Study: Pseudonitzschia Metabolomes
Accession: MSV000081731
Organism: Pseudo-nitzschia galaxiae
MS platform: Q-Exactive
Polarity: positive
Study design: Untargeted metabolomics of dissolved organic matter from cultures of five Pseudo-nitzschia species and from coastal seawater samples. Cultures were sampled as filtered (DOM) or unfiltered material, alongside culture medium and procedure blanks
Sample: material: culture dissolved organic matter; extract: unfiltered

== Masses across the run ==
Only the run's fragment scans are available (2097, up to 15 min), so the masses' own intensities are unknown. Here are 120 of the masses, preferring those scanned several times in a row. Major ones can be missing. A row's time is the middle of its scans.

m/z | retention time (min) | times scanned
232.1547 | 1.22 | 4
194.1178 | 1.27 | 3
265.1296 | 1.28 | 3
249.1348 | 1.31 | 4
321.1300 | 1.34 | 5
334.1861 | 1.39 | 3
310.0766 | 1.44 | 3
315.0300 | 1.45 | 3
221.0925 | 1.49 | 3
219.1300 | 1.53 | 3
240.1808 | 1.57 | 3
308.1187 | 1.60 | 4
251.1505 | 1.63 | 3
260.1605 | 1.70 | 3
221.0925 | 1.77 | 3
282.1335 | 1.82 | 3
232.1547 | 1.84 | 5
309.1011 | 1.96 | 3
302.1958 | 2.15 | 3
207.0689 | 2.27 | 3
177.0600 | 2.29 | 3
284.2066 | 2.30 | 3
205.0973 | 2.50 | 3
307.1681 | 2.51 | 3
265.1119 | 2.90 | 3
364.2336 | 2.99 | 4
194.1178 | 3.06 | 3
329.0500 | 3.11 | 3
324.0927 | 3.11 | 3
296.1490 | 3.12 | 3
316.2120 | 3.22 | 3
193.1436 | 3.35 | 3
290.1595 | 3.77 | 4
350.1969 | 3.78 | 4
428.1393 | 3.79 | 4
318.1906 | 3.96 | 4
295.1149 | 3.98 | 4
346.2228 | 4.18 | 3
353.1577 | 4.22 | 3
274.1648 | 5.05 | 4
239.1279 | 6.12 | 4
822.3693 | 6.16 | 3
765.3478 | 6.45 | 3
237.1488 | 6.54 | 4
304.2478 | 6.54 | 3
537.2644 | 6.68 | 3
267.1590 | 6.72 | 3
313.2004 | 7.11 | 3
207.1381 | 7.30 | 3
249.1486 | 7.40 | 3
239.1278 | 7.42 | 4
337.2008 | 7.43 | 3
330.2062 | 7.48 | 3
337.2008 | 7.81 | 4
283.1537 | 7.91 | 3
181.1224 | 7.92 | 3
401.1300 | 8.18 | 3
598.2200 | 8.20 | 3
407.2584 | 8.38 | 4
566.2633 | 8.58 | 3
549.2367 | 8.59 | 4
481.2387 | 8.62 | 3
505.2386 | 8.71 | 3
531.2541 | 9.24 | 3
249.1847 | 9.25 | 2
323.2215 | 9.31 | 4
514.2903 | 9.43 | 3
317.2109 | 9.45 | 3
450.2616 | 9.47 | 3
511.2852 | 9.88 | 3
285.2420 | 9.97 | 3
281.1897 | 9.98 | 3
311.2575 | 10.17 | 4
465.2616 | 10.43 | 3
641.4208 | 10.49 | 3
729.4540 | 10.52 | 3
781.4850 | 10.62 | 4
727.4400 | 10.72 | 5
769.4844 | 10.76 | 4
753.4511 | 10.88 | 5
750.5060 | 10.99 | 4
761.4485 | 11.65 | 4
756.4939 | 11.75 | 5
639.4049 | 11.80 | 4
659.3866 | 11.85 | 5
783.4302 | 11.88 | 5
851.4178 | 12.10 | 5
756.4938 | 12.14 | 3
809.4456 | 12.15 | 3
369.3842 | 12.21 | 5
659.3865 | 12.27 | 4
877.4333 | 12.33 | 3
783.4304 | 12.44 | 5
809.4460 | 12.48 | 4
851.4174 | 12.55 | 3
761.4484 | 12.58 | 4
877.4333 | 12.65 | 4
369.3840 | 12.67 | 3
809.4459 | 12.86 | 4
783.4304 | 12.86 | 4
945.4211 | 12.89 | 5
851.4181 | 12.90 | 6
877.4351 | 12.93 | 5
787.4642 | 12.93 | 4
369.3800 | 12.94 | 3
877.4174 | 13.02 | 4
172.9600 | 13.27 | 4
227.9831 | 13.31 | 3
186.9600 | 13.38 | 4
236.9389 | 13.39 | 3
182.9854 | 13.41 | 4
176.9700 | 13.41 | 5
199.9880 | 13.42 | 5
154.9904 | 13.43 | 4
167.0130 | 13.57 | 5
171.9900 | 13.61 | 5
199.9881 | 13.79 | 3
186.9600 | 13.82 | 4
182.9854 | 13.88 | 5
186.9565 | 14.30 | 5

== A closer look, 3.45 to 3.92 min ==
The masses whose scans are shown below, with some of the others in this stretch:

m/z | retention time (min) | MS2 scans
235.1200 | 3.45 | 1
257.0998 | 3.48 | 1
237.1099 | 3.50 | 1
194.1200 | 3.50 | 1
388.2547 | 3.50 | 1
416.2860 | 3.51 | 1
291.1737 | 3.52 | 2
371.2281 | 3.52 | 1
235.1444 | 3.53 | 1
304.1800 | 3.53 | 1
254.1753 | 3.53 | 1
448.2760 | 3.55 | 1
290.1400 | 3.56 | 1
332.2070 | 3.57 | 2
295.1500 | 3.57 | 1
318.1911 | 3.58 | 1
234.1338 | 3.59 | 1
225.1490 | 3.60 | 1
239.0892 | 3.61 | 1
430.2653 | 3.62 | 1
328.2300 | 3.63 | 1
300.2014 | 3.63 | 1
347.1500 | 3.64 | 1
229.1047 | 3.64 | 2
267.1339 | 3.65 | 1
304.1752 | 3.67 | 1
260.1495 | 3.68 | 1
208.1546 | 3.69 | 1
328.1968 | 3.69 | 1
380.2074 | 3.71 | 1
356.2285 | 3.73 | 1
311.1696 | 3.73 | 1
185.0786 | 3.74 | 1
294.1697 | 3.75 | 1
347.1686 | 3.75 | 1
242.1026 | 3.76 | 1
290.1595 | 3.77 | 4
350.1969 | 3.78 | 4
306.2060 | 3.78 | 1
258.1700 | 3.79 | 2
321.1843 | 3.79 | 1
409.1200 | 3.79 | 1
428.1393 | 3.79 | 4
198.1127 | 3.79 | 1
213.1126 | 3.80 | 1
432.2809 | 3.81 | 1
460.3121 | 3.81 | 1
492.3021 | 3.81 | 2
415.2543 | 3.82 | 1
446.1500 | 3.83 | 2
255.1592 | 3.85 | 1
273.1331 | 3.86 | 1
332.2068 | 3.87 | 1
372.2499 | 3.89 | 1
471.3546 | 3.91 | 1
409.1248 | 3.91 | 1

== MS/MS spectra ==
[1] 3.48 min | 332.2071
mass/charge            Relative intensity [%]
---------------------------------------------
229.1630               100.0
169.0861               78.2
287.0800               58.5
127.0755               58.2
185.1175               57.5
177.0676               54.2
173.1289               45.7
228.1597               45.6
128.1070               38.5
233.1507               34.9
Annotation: Best ion formula, uncertain: C16H30NO6+. A better scan would help confirm this. (p = 0.81).
Assigned peaks:
- 127.0755 C7H11O2+
- 169.0861 C9H13O3+ loss of C7H17NO3
- 185.1175 C10H17O3+ loss of C6H13NO3
- 228.1597 C12H22NO3+ loss of C4H8O3

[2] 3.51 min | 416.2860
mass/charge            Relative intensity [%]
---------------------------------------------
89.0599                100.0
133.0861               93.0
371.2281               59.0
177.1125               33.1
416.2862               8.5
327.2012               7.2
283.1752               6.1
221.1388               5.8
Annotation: Likely formula C18H38O9 ([M+NH4]+, ion C18H42NO9+). (p = 0.84). Likely class: Organooxygen compounds.
Assigned peaks:
- 89.0599 C4H9O2+
- 133.0861 C6H13O3+
- 177.1125 C8H17O4+
- 221.1388 C10H21O5+
- 283.1752 C12H27O7+ loss of C6H15NO2
- 327.2012 C14H31O8+ loss of C4H11NO
- 371.2281 C16H35O9+ loss of C2H7N
- 416.2862 precursor
Structure candidates for C18H38O9 [M+NH4]+, most likely first:
- 3,6,9,12,15,18,21,24-octaoxahexacosan-1-ol, CCOCCOCCOCCOCCOCCOCCOCCOCCO (41%)
- not listed (59%)

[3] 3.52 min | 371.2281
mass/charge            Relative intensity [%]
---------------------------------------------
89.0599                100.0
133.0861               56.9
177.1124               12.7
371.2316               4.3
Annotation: Best structure, with high confidence: Octaethylene glycol, OCCOCCOCCOCCOCCOCCOCCOCCO (C16H34O9, [M+H]+). (p = 0.92). Likely class: Organooxygen compounds.
Assigned peaks:
- 89.0599 C4H9O2+
- 133.0861 C6H13O3+
- 177.1124 C8H17O4+ loss of C8H18O5
- 371.2316 precursor
Structure candidates for C16H34O9 [M+H]+, most likely first:
- Octaethylene glycol, OCCOCCOCCOCCOCCOCCOCCOCCO (92%)
- not listed (8%)

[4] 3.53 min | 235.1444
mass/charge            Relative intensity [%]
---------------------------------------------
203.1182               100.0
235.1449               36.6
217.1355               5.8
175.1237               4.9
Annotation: Best ion formula, uncertain: C13H19N2O2+. (p = 0.78).
Assigned peaks:
- 175.1237 C11H15N2+ loss of C2H4O2
- 203.1182 C12H15N2O+ loss of CH4O
- 235.1449 precursor

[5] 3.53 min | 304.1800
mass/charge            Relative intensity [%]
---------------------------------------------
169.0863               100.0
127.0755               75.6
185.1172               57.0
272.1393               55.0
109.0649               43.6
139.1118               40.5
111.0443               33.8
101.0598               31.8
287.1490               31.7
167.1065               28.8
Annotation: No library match. No formula scored well. Small ions: 139.1118 C9H15O+, 127.0755 C7H11O2+, 111.0443 C6H7O2+, 109.0649 C7H9O+, 101.0598 C5H9O2+.

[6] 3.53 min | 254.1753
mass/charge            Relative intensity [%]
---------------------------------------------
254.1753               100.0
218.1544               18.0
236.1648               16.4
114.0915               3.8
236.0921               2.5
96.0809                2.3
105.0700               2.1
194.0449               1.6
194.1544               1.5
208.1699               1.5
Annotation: Likely formula C14H23NO3 ([M+H]+, ion C14H24NO3+). (p = 0.86).
Assigned peaks:
- 96.0809 C6H10N+ loss of C8H14O3
- 105.0700 C8H9+ loss of C6H15NO3
- 114.0915 C6H12NO+ loss of C8H12O2
- 194.1544 C12H20NO+ loss of C2H4O2
- 208.1699 C13H22NO+ loss of CH2O2
- 218.1544 C14H20NO+ loss of 2 H2O
- 236.1648 C14H22NO2+ loss of H2O
- 254.1753 precursor

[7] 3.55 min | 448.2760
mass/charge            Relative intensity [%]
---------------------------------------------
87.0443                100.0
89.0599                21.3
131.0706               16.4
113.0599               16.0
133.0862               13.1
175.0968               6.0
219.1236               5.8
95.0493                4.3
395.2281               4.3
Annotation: Best ion formula, uncertain: C18H42NO11+. (p = 0.66).
Assigned peaks:
- 87.0443 C4H7O2+
- 89.0599 C4H9O2+
- 95.0493 C6H7O+
- 113.0599 C6H9O2+
- 131.0706 C6H11O3+
- 133.0862 C6H13O3+
- 175.0968 C8H15O4+
- 219.1236 C10H19O5+
- 395.2281 C18H35O9+ loss of 2 H2O + NH3

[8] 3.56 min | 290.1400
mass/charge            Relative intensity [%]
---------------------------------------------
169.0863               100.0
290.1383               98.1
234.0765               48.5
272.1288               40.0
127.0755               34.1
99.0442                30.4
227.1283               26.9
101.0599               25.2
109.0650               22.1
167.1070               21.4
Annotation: Best ion formula, uncertain: C16H20NO4+. (p = 0.74).
Assigned peaks:
- 99.0442 C5H7O2+ loss of C11H13NO2
- 101.0599 C5H9O2+ loss of C11H11NO2
- 109.0650 C7H9O+ loss of C9H11NO3
- 127.0755 C7H11O2+ loss of C9H9NO2
- 167.1070 C10H15O2+ loss of C6H5NO2
- 169.0863 C9H13O3+ loss of C7H7NO
- 234.0765 C12H12NO4+ loss of C4H8
- 272.1288 C16H18NO3+ loss of H2O
- 290.1383 precursor

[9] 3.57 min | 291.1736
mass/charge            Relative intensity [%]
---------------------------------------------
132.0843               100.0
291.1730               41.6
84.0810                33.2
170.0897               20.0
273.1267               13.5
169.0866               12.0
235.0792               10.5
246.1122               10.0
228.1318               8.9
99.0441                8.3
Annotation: Likely formula C13H26N2O3S ([M+H]+, ion C13H27N2O3S+). A better scan would help confirm this. (p = 0.92).
Assigned peaks:
- 84.0810 C5H10N+
- 99.0441 C5H7O2+ loss of C8H20N2OS
- 132.0843 C6H14NS+ loss of C7H13NO3
- 169.0866 C9H13O3+
- 291.1730 precursor

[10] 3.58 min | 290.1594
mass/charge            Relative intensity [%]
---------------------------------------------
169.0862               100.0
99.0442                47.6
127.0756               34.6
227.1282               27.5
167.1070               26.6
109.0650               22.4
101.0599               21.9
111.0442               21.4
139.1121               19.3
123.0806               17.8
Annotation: Likely formula C13H20O6 ([M+NH4]+, ion C13H24NO6+). (p = 0.89).
Assigned peaks:
- 99.0442 C5H7O2+ loss of C8H17NO4
- 101.0599 C5H9O2+ loss of C8H15NO4
- 109.0650 C7H9O+ loss of C6H15NO5
- 111.0442 C6H7O2+ loss of C7H17NO4
- 123.0806 C8H11O+ loss of C5H13NO5
- 127.0756 C7H11O2+ loss of C6H13NO4
- 139.1121 C9H15O+ loss of C4H9NO5
- 167.1070 C10H15O2+ loss of C3H9NO4
- 169.0862 C9H13O3+ loss of C4H11NO3
- 227.1282 C12H19O4+ loss of CH5NO2
Structure candidates for C13H20O6 [M+NH4]+, most likely first:
- 6,8-dioxotridecanedioic acid, O=C(O)CCCCC(=O)CC(=O)CCCCC(=O)O (5%)
- CCC1CC(=O)OC(C)CC(=O)OC(C)CC(=O)O1 (3%)
- CC(C)(CC(=O)CC(=O)CC(C)(C)C(=O)O)C(=O)O (in silico) (3%)
- not listed (89%)

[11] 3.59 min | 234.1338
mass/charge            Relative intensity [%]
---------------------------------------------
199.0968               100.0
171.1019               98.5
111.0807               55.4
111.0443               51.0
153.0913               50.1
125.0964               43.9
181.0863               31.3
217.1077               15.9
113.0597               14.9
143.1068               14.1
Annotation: Composition C10H20NO5+; not identified further. (p = 1.00).
Assigned peaks:
- 111.0443 C6H7O2+
- 111.0807 C7H11O+ loss of C3H9NO4
- 113.0597 C6H9O2+ loss of C4H11NO3
- 125.0964 C8H13O+ loss of C2H7NO4
- 143.1068 C8H15O2+ loss of C2H5NO3
- 153.0913 C9H13O2+
- 171.1019 C9H15O3+ loss of CH5NO2
- 181.0863 C10H13O3+ loss of 2 H2O + NH3
- 199.0968 C10H15O4+ loss of H2O + NH3
- 217.1077 C10H17O5+ loss of NH3

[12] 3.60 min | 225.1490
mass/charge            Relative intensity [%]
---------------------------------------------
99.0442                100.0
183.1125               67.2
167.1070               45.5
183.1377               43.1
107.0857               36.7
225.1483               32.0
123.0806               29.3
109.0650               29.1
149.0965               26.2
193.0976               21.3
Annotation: Likely formula C13H20O3 ([M+H]+, ion C13H21O3+). (p = 0.79).
Assigned peaks:
- 99.0442 C5H7O2+ loss of C8H14O
- 107.0857 C8H11+ loss of C5H10O3
- 109.0650 C7H9O+ loss of C6H12O2
- 123.0806 C8H11O+ loss of C5H10O2
- 149.0965 C10H13O+ loss of C3H8O2
- 167.1070 C10H15O2+ loss of C3H6O
- 183.1377 C11H19O2+ loss of C2H2O
- 225.1483 precursor

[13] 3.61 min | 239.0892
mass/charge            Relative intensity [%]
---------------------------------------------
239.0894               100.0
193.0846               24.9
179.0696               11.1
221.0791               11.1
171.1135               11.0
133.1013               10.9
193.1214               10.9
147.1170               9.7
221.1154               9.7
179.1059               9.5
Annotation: Best ion formula, uncertain: C10H16NaO5+. (p = 0.81).
Assigned peaks:
- 179.0696 C10H11O3+
- 193.0846 C9H14NaO3+ loss of CH2O2
- 221.0791 C10H14NaO4+ loss of H2O
- 239.0894 precursor

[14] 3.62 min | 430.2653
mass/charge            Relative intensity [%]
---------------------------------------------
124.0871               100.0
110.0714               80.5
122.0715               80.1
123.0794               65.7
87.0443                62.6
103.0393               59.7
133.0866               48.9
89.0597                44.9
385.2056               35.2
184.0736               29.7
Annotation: Composition C18H40NO10+; not identified further. A better scan would help confirm this.

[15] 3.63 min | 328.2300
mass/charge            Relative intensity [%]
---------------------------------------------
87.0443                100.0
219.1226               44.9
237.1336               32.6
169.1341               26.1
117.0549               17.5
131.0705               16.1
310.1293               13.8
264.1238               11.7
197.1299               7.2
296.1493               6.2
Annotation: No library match. No formula scored well. Small ions: 117.0549 C5H9O3+, 87.0443 C4H7O2+.

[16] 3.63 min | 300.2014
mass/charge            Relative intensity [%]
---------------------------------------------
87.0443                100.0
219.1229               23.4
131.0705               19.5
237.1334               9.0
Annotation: Tentatively Hexaethylene glycol, OCCOCCOCCOCCOCCOCCO or a related isomer (C12H26O7, [M+NH4]+). (p = 0.61).
Assigned peaks:
- 87.0443 C4H7O2+
- 131.0705 C6H11O3+
- 219.1229 C10H19O5+
- 237.1334 C10H21O6+
Structure candidates for C12H26O7 [M+NH4]+, most likely first:
- Hexaethylene glycol, OCCOCCOCCOCCOCCOCCO (30%)
- not listed (70%)

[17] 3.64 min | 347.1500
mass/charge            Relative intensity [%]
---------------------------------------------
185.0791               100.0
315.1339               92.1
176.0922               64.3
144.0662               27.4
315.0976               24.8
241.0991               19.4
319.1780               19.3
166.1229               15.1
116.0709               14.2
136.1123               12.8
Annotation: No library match. No formula scored well. Small ions: 166.1229 C10H16NO+, 144.0662 C6H10NO3+, 136.1123 C9H14N+, 116.0709 C5H10NO2+.

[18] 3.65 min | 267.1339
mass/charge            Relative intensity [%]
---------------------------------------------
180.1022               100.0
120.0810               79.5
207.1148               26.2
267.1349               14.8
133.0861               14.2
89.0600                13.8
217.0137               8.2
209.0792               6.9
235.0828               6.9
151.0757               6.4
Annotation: Likely formula C13H18N2O4 ([M+H]+, ion C13H19N2O4+). (p = 0.92). Likely class: Carboxylic acids and derivatives.
Assigned peaks:
- 89.0600 C4H9O2+ loss of C9H10N2O2
- 120.0810 C8H10N+ loss of C5H9NO4
- 133.0861 C6H13O3+ loss of C7H6N2O
- 151.0757 C9H11O2+ loss of C4H8N2O2
- 180.1022 C10H14NO2+ loss of C3H5NO2
- 267.1349 precursor
Structure candidates for C13H18N2O4 [M+H]+, most likely first:
- COC(=O)C(Cc1ccccc1)NC(=O)C(N)CO (in silico) (19%)
- COC(=O)C(Cc1ccccc1)NC(=O)C(O)CN (4%)
- not listed (77%)

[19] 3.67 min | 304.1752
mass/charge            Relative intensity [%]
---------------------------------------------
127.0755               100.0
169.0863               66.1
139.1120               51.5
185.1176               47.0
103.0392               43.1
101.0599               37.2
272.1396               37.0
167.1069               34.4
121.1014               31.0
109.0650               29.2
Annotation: Likely formula C14H22O6 ([M+NH4]+, ion C14H26NO6+). (p = 0.98).
Assigned peaks:
- 101.0599 C5H9O2+
- 103.0392 C4H7O3+
- 109.0650 C7H9O+ loss of C7H17NO5
- 121.1014 C9H13+ loss of C5H13NO6
- 127.0755 C7H11O2+ loss of C7H15NO4
- 139.1120 C9H15O+ loss of C5H11NO5
- 167.1069 C10H15O2+ loss of C4H11NO4
- 169.0863 C9H13O3+ loss of C5H13NO3
- 185.1176 C10H17O3+ loss of C4H9NO3

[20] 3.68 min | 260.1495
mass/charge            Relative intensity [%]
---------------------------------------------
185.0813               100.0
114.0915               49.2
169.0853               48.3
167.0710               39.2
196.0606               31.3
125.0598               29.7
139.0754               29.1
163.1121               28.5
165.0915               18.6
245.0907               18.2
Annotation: Likely formula C12H21NO5 ([M+H]+, ion C12H22NO5+). A better scan would help confirm this. (p = 0.77).
Assigned peaks:
- 114.0915 C6H12NO+ loss of C6H10O4
- 125.0598 C7H9O2+ loss of C5H13NO3
- 139.0754 C8H11O2+ loss of C4H11NO3
- 163.1121 C11H15O+
- 165.0915 C10H13O2+
- 167.0710 C9H11O3+
- 169.0853 C9H13O3+ loss of C3H9NO2
- 185.0813 C9H13O4+ loss of C3H9NO
Structure candidates for C12H21NO5 [M+H]+, most likely first:
- 6-(5-carboxypentylamino)-6-oxohexanoic acid, O=C(O)CCCCCNC(=O)CCCCC(=O)O (13%)
- not listed (87%)

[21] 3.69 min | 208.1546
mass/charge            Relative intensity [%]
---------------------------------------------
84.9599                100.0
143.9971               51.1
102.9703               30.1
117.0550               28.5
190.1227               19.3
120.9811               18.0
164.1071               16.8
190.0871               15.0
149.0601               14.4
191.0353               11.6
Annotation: Best ion formula, uncertain: C9H22NO4+. The call may need more than this one scan. Much of the strong signal is not assigned to this ion.

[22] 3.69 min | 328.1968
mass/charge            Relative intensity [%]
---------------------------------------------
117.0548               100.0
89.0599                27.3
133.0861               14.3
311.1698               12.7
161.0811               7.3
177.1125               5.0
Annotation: Likely COC(=O)COCCOCCOCCOCCOCCO (C13H26O8, [M+NH4]+). (p = 0.73). Likely class: Carboxylic acids and derivatives.
Assigned peaks:
- 89.0599 C4H9O2+
- 117.0548 C5H9O3+
- 133.0861 C6H13O3+ loss of C7H17NO5
- 161.0811 C7H13O4+
- 177.1125 C8H17O4+ loss of C5H13NO4
- 311.1698 C13H27O8+ loss of NH3
Structure candidates for C13H26O8 [M+NH4]+, most likely first:
- COC(=O)COCCOCCOCCOCCOCCO (73%)
- not listed (27%)

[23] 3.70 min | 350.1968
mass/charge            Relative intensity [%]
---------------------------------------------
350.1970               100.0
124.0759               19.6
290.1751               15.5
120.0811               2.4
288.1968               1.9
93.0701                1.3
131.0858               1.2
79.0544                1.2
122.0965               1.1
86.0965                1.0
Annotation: Best ion formula, uncertain: C19H28NO5+. (p = 0.86).
Assigned peaks:
- 79.0544 C6H7+
- 86.0965 C5H12N+
- 93.0701 C7H9+
- 120.0811 C8H10N+
- 122.0965 C8H12N+
- 124.0759 C7H10NO+
- 131.0858 C10H11+
- 288.1968 C18H26NO2+ loss of CH2O3
- 290.1751 C17H24NO3+ loss of C2H4O2
- 350.1970 precursor

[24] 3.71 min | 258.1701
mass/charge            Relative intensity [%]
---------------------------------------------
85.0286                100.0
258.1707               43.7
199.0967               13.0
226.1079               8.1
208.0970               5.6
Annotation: acylcarnitine; CAR 6:1; C13H23NO4; [M+H]+.
Assigned peaks:
- 85.0286 C4H5O2+ loss of C9H19NO2
- 199.0967 C10H15O4+ loss of C3H9N
- 258.1707 precursor

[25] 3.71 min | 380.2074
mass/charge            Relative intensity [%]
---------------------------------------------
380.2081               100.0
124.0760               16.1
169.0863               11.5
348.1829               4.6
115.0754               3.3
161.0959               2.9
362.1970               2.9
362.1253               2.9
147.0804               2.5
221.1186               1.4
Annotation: Composition C20H30NO6+; not identified further. (p = 0.91).
Assigned peaks:
- 115.0754 C6H11O2+
- 124.0760 C7H10NO+
- 147.0804 C10H11O+
- 161.0959 C11H13O+
- 169.0863 C9H13O3+
- 362.1970 C20H28NO5+ loss of H2O
- 380.2081 precursor

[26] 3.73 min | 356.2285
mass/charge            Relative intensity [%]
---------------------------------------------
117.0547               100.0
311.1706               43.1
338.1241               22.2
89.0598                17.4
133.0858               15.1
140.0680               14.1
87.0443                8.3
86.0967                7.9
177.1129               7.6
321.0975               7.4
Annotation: Likely formula C15H30O8 ([M+NH4]+, ion C15H34NO8+). A better scan would help confirm this. (p = 0.90).
Assigned peaks:
- 87.0443 C4H7O2+
- 89.0598 C4H9O2+
- 117.0547 C5H9O3+
- 133.0858 C6H13O3+
- 177.1129 C8H17O4+ loss of C7H17NO4
- 311.1706 C13H27O8+ loss of C2H7N

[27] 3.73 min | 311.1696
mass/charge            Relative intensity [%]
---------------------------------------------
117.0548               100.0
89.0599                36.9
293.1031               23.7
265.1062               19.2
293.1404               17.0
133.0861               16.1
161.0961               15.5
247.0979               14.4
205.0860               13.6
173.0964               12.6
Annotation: Elutes with scan 22, and together they fit one molecule, C13H26O8, as [M+NH4]+ there and [M+H]+ here. Tentatively COC(=O)COCCOCCOCCOCCOCCO or a related isomer (C13H26O8, [M+H]+). (p = 0.50).
Assigned peaks:
- 89.0599 C4H9O2+
- 117.0548 C5H9O3+ loss of C8H18O5
- 133.0861 C6H13O3+ loss of C7H14O5
- 161.0961 C11H13O+
Structure candidates for C13H26O8 [M+H]+, most likely first:
- COC(=O)COCCOCCOCCOCCOCCO (20%)
- not listed (80%)

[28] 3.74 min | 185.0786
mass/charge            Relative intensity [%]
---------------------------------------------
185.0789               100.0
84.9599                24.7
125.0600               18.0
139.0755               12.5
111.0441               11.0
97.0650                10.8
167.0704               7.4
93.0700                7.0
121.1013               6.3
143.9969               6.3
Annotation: Composition C7H14NaO4+; not identified further. Another ion of the same compound would help confirm this.

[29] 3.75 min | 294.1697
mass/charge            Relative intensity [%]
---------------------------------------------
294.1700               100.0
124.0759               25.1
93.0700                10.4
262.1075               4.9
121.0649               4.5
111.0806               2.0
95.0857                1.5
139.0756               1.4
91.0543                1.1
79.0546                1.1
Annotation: Best ion formula, uncertain: C16H24NO4+. (p = 0.65).
Assigned peaks:
- 79.0546 C6H7+
- 91.0543 C7H7+
- 93.0700 C7H9+
- 95.0857 C7H11+ loss of C9H13NO4
- 111.0806 C7H11O+ loss of C9H13NO3
- 121.0649 C8H9O+ loss of C8H15NO3
- 124.0759 C7H10NO+ loss of C9H14O3
- 139.0756 C8H11O2+ loss of C8H13NO2
- 294.1700 precursor

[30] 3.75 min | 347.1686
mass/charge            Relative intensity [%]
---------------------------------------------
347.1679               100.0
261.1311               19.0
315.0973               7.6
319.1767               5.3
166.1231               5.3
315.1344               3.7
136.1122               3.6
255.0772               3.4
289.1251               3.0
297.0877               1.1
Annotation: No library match. No formula scored well. Small ions: 166.1231 C10H16NO+, 136.1122 C9H14N+.

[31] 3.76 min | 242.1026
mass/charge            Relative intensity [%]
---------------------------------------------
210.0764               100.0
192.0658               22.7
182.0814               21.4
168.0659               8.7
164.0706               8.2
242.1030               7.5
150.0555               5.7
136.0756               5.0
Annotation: Likely formula C11H15NO5 ([M+H]+, ion C11H16NO5+). (p = 0.89).
Assigned peaks:
- 136.0756 C8H10NO+ loss of C3H6O4
- 150.0555 C8H8NO2+ loss of C3H8O3
- 164.0706 C9H10NO2+ loss of C2H6O3
- 168.0659 C8H10NO3+ loss of C3H6O2
- 182.0814 C9H12NO3+ loss of C2H4O2
- 192.0658 C10H10NO3+
- 210.0764 C10H12NO4+ loss of CH4O
- 242.1030 precursor

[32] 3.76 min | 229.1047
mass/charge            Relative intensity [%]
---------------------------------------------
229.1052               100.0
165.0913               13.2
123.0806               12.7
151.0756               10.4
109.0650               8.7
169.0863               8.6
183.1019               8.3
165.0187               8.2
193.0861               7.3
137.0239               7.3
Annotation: Likely formula C9H18O5 ([M+Na]+, ion C9H18NaO5+). (p = 0.75).
Assigned peaks:
- 109.0650 C7H9O+
- 123.0806 C8H11O+
- 151.0756 C9H11O2+
- 169.0863 C9H13O3+
- 229.1052 precursor

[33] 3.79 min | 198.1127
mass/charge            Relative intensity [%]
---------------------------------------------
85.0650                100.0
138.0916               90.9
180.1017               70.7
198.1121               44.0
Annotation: Composition C10H16NO3+; not identified further. (p = 1.00).
Assigned peaks:
- 85.0650 C5H9O+ loss of C5H7NO2
- 138.0916 C8H12NO+ loss of C2H4O2
- 180.1017 C10H14NO2+ loss of H2O
- 198.1121 precursor

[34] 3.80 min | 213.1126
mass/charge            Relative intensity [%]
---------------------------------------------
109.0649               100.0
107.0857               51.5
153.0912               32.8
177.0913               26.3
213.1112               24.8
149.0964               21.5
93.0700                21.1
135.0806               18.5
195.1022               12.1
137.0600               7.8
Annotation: Likely formula C11H16O4 ([M+H]+, ion C11H17O4+). (p = 0.89).
Assigned peaks:
- 93.0700 C7H9+ loss of C4H8O4
- 107.0857 C8H11+ loss of C3H6O4
- 109.0649 C7H9O+ loss of C4H8O3
- 135.0806 C9H11O+ loss of C2H6O3
- 137.0600 C8H9O2+ loss of C3H8O2
- 149.0964 C10H13O+ loss of CH2O2 + H2O
- 153.0912 C9H13O2+ loss of C2H4O2
- 177.0913 C11H13O2+ loss of 2 H2O
- 195.1022 C11H15O3+ loss of H2O
- 213.1112 precursor

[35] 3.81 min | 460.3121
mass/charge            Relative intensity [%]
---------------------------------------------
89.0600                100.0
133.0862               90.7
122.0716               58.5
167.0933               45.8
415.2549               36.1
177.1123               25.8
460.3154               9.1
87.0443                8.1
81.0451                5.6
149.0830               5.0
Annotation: Composition C20H46NO10+; not identified further. (p = 0.99). Likely class: Organooxygen compounds.
Assigned peaks:
- 87.0443 C4H7O2+
- 89.0600 C4H9O2+
- 133.0862 C6H13O3+
- 167.0933 C9H13NO2+•
- 177.1123 C8H17O4+
- 415.2549 C18H39O10+ loss of C2H7N
- 460.3154 precursor

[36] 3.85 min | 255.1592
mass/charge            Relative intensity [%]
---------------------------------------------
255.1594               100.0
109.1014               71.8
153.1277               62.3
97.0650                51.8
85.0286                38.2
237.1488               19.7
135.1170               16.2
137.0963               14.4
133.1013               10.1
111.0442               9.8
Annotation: Composition C14H23O4+; not identified further. (p = 0.99).
Assigned peaks:
- 85.0286 C4H5O2+ loss of C10H18O2
- 97.0650 C6H9O+ loss of C8H14O3
- 109.1014 C8H13+ loss of C6H10O4
- 111.0442 C6H7O2+ loss of C8H16O2
- 133.1013 C10H13+ loss of C4H10O4
- 135.1170 C10H15+ loss of C4H8O4
- 137.0963 C9H13O+ loss of C5H10O3
- 153.1277 C10H17O+ loss of C4H6O3
- 237.1488 C14H21O3+ loss of H2O
- 255.1594 precursor

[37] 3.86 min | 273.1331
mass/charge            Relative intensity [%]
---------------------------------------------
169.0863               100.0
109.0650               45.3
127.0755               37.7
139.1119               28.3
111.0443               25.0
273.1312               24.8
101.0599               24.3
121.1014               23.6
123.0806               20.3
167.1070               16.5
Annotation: This mass peaks at the same time as that of scan 10, and the two masses fit one molecule, C13H20O6, as [M+NH4]+ there and [M+H]+ here. So this ion is probably C13H21O6+.
Assigned peaks:
- 101.0599 C5H9O2+ loss of C8H12O4
- 109.0650 C7H9O+ loss of C6H12O5
- 111.0443 C6H7O2+ loss of C7H14O4
- 121.1014 C9H13+ loss of C4H8O6
- 123.0806 C8H11O+ loss of C5H10O5
- 127.0755 C7H11O2+ loss of C6H10O4
- 139.1119 C9H15O+ loss of C4H6O5
- 167.1070 C10H15O2+ loss of C3H6O4
- 169.0863 C9H13O3+ loss of C4H8O3
- 273.1312 precursor

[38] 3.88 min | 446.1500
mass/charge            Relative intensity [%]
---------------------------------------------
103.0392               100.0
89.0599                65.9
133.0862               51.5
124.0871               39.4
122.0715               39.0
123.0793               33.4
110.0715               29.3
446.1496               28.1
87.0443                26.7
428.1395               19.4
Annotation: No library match. Ranked ion formulas (unconfirmed): C20H24N5O5S+, score 0.50. If right, neutral C20H23N5O5S, [M+H]+. If C20H24N5O5S+: assigned product ions: 428.1395 C20H22N5O4S+, 124.0871 C6H10N3+, 122.0715 C6H8N3+, 110.0715 C5H8N3+, 103.0392 C4H7O3+, 87.0443 C4H7O2+. Precursor loses H2O to 428.1395.

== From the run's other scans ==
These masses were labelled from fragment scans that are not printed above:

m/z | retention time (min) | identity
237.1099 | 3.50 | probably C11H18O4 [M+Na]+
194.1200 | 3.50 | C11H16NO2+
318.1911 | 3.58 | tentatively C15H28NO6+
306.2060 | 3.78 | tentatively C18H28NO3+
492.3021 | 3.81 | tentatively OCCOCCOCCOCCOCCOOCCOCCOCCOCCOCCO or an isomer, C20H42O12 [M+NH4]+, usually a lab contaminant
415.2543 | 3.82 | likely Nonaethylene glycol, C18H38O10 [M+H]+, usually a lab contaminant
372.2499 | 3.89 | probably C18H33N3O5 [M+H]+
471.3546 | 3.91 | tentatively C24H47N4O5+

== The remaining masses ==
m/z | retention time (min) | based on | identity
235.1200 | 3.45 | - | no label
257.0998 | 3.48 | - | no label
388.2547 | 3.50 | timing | probably [M+NH4]+ of the molecule that gives 371.2281 (Octaethylene glycol), usually a lab contaminant
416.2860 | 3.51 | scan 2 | probably C18H38O9 [M+NH4]+, in a PEG-type series, so probably a contaminant
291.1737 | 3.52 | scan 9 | probably C13H26N2O3S [M+H]+
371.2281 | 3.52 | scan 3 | Octaethylene glycol, C16H34O9 [M+H]+, usually a lab contaminant
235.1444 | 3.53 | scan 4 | tentatively C13H19N2O2+
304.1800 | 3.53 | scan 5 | no label
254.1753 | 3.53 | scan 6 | probably C14H23NO3 [M+H]+
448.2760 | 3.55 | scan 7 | tentatively C18H42NO11+, in a PEG-type series, so probably a contaminant
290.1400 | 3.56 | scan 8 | tentatively C16H20NO4+
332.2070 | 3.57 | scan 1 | tentatively C16H30NO6+
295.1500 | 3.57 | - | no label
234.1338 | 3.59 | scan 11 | C10H20NO5+
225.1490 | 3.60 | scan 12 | probably C13H20O3 [M+H]+
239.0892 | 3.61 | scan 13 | tentatively C10H16NaO5+
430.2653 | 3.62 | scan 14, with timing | probably [2M+NH4]+ of the molecule that gives 229.1047 (C9H18O5)
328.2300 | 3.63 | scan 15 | no label
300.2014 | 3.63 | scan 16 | tentatively Hexaethylene glycol or an isomer, C12H26O7 [M+NH4]+, usually a lab contaminant
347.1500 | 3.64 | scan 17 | no label
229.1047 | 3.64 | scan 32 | probably C9H18O5 [M+Na]+
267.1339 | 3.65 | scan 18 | probably C13H18N2O4 [M+H]+
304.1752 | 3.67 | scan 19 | probably C14H22O6 [M+NH4]+
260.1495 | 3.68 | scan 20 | probably C12H21NO5 [M+H]+
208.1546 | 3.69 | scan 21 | tentatively C9H22NO4+ (the spectrum may be mixed)
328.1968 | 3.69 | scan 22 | likely COC(=O)COCCOCCOCCOCCOCCO, C13H26O8 [M+NH4]+, usually a lab contaminant
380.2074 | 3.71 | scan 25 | C20H30NO6+
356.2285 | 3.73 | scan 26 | probably C15H30O8 [M+NH4]+
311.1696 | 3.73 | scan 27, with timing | probably [M+H]+ of the molecule that gives 328.1968 (likely COC(=O)COCCOCCOCCOCCOCCO), usually a lab contaminant
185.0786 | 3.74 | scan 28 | probably C7H14NaO4+
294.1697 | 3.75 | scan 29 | tentatively C16H24NO4+
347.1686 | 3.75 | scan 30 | no label
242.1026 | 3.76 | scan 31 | probably C11H15NO5 [M+H]+
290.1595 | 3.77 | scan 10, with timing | probably [M+NH4]+ of the molecule that gives 273.1331 (C13H20O6)
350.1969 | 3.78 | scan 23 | tentatively C19H28NO5+
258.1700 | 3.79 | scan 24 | CAR 6:1, C13H23NO4 [M+H]+
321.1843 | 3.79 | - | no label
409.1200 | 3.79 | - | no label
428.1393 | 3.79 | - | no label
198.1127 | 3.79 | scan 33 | C10H16NO3+
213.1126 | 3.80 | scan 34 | probably C11H16O4 [M+H]+
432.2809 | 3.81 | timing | probably [M+NH4]+ of the molecule that gives 415.2543 (likely Nonaethylene glycol), usually a lab contaminant
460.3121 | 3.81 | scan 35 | C20H46NO10+, in a PEG-type series, so probably a contaminant
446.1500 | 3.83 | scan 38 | no label
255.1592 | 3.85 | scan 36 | C14H23O4+
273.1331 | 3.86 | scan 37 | probably C13H20O6 [M+H]+
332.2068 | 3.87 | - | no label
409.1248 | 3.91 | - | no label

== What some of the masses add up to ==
- At 3.52 min, 2 masses probably come from one molecule, Octaethylene glycol (C16H34O9), usually a lab contaminant: 371.2281 [M+H]+ and 388.2547 [M+NH4]+.
- At 3.64 min, 2 masses probably come from one molecule, C9H18O5: 229.1047 [M+Na]+ and 430.2653 [2M+NH4]+.
- At 3.69 min, 2 masses probably come from one molecule, likely COC(=O)COCCOCCOCCOCCOCCO (C13H26O8), usually a lab contaminant: 328.1968 [M+NH4]+ and 311.1696 [M+H]+.
- At 3.82 min, 2 masses probably come from one molecule, likely Nonaethylene glycol (C18H38O10), usually a lab contaminant: 415.2543 [M+H]+ and 432.2809 [M+NH4]+.
- At 3.86 min, 2 masses probably come from one molecule, C13H20O6: 273.1331 [M+H]+ and 290.1595 [M+NH4]+.